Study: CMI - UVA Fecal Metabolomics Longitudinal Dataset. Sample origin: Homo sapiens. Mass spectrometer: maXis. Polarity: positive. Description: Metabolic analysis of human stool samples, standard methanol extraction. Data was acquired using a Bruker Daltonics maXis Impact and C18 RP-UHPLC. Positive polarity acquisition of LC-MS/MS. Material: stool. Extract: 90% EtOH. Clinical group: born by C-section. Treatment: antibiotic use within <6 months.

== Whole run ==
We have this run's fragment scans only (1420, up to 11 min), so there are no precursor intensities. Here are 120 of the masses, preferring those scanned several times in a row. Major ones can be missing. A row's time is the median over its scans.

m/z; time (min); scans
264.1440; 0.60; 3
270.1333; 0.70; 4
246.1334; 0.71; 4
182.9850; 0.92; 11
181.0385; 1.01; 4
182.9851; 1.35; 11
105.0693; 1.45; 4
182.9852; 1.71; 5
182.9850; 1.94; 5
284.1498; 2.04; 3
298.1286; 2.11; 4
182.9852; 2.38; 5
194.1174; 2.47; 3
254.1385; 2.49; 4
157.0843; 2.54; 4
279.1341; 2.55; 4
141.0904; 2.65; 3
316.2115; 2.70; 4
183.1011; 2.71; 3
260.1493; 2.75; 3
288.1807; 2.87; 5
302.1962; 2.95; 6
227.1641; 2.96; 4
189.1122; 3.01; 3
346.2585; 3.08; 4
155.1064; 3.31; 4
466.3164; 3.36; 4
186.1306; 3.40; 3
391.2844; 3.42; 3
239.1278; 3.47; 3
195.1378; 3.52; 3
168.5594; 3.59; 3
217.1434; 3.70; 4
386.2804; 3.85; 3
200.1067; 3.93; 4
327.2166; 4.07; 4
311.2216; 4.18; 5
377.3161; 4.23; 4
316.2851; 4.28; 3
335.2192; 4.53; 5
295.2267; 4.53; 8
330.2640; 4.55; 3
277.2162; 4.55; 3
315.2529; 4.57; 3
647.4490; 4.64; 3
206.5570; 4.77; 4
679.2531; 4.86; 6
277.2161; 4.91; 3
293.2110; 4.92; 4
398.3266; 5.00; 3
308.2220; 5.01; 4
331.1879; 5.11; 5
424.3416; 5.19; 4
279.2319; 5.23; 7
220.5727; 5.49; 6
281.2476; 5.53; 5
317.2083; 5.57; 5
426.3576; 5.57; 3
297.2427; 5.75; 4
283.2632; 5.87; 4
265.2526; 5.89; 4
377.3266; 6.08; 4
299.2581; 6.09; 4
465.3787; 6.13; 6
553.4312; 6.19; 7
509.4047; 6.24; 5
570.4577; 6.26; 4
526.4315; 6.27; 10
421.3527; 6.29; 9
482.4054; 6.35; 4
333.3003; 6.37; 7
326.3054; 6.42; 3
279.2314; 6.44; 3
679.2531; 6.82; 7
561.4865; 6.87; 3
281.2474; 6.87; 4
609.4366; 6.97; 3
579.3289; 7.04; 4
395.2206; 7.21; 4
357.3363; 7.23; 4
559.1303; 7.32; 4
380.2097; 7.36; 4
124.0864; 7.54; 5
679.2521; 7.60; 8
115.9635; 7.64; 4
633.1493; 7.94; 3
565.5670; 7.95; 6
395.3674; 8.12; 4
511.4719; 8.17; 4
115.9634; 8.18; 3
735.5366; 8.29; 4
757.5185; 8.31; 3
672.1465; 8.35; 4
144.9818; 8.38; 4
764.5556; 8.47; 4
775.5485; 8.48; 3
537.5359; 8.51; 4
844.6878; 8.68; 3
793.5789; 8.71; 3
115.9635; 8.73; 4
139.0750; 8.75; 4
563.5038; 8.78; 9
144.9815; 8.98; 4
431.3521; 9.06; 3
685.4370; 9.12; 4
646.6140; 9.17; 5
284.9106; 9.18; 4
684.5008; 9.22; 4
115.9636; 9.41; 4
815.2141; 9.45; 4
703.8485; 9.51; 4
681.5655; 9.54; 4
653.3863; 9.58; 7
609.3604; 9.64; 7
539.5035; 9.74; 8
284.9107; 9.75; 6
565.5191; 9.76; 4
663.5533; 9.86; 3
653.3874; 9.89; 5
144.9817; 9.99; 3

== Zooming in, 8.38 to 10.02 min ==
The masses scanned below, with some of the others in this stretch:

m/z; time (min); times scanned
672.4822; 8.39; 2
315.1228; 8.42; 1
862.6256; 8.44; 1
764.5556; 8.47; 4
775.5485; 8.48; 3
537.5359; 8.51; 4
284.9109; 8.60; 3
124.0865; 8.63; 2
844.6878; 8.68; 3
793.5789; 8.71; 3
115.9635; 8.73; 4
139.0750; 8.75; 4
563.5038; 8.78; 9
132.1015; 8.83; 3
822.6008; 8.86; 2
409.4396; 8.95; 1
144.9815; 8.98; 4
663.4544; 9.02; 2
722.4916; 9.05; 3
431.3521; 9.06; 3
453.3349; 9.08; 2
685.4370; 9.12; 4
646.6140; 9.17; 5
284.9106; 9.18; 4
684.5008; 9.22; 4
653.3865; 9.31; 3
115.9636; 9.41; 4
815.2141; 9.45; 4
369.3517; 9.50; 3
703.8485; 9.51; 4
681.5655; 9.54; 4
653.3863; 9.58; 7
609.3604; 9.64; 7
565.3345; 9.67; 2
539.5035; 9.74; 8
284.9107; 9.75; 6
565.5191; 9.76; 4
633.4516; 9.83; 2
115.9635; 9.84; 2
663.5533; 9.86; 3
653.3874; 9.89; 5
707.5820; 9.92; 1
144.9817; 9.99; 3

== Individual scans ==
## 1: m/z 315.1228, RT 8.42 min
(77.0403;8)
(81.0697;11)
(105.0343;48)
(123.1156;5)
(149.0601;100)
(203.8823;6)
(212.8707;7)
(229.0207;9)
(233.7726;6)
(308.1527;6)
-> Tentatively Diethylene glycol dibenzoate, O=C(OCCOCCOC(=O)c1ccccc1)c1ccccc1 (C18H18O5, [M+H]+). A better scan would help confirm this.
Possible structures for C18H18O5 [M+H]+ (probability):
- Diethylene glycol dibenzoate, O=C(OCCOCCOC(=O)c1ccccc1)c1ccccc1 0.62
- something else 0.38
Peaks:
- 81.0697 C6H9+
- 149.0601 C9H9O2+

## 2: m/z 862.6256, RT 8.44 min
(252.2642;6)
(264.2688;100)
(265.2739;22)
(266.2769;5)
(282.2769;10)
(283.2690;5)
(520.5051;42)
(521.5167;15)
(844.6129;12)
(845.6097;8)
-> [M+H]+ of C46H87NO13. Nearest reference: Hex2Cer 18:1;O2/16:0; the fit is partial.
Peaks:
- 264.2688 C18H34N+
- 282.2769 C18H36NO+
- 844.6129 C46H86NO12+ (loss of H2O)

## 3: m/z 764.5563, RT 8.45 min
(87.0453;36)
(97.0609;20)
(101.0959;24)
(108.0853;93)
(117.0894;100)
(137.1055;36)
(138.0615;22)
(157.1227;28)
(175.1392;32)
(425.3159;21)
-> Low-mass fragments fit 157.1227 C9H17O2+.

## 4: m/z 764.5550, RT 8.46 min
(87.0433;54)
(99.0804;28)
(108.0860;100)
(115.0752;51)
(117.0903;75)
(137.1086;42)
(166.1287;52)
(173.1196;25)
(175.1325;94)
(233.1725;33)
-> Low-mass fragments fit 99.0804 C6H11O+, 87.0433 C4H7O2+.

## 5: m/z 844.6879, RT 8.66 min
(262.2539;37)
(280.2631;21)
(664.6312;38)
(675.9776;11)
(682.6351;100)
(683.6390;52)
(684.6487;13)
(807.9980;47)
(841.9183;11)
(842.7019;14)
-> Ion C48H94NO10+, likely [M+H]+ of C48H93NO10; structure open.
Peaks:
- 280.2631 C18H34NO+
- 682.6351 C42H84NO5+
- 684.6487 C42H86NO5+

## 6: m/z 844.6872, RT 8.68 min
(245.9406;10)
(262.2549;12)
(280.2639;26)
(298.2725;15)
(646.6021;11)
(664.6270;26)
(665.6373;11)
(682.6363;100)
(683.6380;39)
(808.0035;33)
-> Ion C48H94NO10+, likely [M+H]+ of C48H93NO10; structure open.
Peaks:
- 280.2639 C18H34NO+
- 298.2725 C18H36NO2+
- 646.6021 C46H78O+•
- 665.6373 C43H85O4+
- 682.6363 C42H84NO5+

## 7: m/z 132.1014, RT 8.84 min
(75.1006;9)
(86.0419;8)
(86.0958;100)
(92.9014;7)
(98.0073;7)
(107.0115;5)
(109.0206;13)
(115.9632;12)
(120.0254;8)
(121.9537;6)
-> Ion C6H14NO2+, likely [M+H]+ of C6H13NO2; structure open.
Possible structures for C6H13NO2 [M+H]+ (probability):
- Leucine, CC(C)CC(N)C(=O)O 0.50
- Isoleucine, CCC(C)C(N)C(=O)O 0.07
- something else 0.43
Peaks:
- 86.0958 C5H12N+ (loss of CH2O2)

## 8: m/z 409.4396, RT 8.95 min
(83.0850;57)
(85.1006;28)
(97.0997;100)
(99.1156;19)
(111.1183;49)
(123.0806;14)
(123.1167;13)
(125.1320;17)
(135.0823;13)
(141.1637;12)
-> Low-mass fragments fit 141.1637 C10H21+, 125.1320 C9H17+, 123.1167 C9H15+, 123.0806 C8H11O+, 99.1156 C7H15+, 85.1006 C6H13+, 83.0850 C6H11+.

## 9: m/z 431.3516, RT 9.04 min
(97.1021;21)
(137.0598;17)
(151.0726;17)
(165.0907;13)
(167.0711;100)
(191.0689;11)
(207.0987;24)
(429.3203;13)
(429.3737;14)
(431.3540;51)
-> Unknown.

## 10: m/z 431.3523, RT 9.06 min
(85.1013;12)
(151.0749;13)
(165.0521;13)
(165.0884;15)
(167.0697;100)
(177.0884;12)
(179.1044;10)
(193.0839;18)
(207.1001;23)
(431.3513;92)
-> Composition C28H47O3+; not identified further.
Peaks:
- 85.1013 C6H13+
- 151.0749 C9H11O2+
- 167.0697 C9H11O3+
- 193.0839 C11H13O3+
- 207.1001 C12H15O3+
- 431.3513 precursor

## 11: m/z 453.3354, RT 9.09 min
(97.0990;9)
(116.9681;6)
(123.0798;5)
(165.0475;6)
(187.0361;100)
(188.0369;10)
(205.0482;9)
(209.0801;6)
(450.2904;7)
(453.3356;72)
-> Ion formula probably C28H46NaO3+. Another ion of the same compound would help confirm this.
Peaks:
- 123.0798 C8H11O+
- 187.0361 C9H8NaO3+
- 453.3356 precursor

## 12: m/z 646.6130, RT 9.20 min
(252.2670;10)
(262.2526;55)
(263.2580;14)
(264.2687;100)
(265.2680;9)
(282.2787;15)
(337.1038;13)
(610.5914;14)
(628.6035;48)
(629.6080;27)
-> Lipid: Cer 42:3;O2 (C42H79NO3, [M+H]+).
Peaks:
- 252.2670 C17H34N+
- 262.2526 C18H32N+
- 264.2687 C18H34N+
- 282.2787 C18H36NO+
- 610.5914 C42H76NO+ (loss of 2 H2O)
- 628.6035 C42H78NO2+ (loss of H2O)
- 629.6080 C42H79NO2+•

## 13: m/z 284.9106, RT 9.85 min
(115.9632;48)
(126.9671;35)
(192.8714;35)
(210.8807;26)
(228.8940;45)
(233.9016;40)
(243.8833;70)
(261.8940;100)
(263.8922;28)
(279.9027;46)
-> Reads as inorganic or metal-containing ion. A better scan would help confirm this.

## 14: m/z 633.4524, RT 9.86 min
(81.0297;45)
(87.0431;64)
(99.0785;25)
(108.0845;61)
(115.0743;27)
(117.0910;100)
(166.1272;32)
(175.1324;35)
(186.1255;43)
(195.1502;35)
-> Low-mass fragments fit 117.0910 C6H13O2+, 87.0431 C4H7O2+.

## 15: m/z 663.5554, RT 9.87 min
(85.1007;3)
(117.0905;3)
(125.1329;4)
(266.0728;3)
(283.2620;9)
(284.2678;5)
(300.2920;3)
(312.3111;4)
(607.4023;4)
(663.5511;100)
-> Low-mass fragments fit 125.1329 C9H17+, 85.1007 C6H13+.

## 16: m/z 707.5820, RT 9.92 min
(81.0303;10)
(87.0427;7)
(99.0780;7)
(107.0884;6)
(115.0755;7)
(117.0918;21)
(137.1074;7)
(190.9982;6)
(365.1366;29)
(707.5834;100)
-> Low-mass fragments fit 137.1074 C8H13N2+, 115.0755 C6H11O2+, 87.0427 C4H7O2+.

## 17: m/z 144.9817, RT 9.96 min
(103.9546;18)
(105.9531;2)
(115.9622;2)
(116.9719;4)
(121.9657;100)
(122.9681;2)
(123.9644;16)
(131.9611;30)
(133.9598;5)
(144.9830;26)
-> Reads as inorganic or metal-containing ion.

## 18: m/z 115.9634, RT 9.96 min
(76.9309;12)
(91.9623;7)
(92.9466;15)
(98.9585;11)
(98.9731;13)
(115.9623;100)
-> Reads as inorganic or metal-containing ion. A better scan would help confirm this.

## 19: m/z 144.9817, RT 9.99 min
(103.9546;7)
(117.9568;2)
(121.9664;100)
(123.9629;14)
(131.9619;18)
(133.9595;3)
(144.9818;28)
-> Reads as inorganic or metal-containing ion.

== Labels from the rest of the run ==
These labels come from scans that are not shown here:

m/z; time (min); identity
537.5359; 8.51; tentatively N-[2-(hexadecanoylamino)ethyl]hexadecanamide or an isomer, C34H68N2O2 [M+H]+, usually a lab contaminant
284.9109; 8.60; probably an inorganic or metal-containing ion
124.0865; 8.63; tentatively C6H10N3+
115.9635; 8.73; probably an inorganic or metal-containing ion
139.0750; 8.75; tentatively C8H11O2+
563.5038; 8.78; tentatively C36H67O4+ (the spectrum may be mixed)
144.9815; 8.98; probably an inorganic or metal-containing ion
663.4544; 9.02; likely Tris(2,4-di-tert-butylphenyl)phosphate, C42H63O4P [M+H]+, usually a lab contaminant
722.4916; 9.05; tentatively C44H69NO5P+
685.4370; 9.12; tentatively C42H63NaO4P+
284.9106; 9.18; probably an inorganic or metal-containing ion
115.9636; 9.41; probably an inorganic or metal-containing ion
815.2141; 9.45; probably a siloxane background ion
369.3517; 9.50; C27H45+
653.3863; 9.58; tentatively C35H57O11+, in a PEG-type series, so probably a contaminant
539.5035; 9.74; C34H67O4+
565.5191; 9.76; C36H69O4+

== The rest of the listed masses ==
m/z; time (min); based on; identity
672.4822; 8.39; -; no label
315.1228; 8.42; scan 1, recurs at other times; tentatively Diethylene glycol dibenzoate, C18H18O5 [M+H]+, usually a lab contaminant (perhaps background, or a peak's tail)
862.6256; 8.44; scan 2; tentatively Hex2Cer 18:1;O2/16:0 or an isomer, C46H87NO13 [M+H]+
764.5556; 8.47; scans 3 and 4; no label
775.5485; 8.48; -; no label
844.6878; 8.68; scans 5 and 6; probably C48H93NO10 [M+H]+
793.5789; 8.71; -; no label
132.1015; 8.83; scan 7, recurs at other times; probably C6H13NO2 [M+H]+ (perhaps background, or a peak's tail)
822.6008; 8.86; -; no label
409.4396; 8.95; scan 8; no label
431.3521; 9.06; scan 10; C28H47O3+
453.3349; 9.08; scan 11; tentatively C28H46NaO3+
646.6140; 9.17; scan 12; Cer 42:3;O2, C42H79NO3 [M+H]+
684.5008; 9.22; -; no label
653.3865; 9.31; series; likely a PEG-type polymer or detergent, in a series 44.026 Da apart in neutral mass
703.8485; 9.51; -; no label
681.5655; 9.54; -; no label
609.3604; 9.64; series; likely a PEG-type polymer or detergent, in a series 44.026 Da apart in neutral mass
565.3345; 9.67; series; likely a PEG-type polymer or detergent, in a series 44.026 Da apart in neutral mass
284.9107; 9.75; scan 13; probably an inorganic or metal-containing ion
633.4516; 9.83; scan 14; no label
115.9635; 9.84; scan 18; probably an inorganic or metal-containing ion
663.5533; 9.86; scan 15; no label
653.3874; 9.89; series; likely a PEG-type polymer or detergent, in a series 44.026 Da apart in neutral mass
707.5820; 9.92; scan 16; no label
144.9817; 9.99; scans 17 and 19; probably an inorganic or metal-containing ion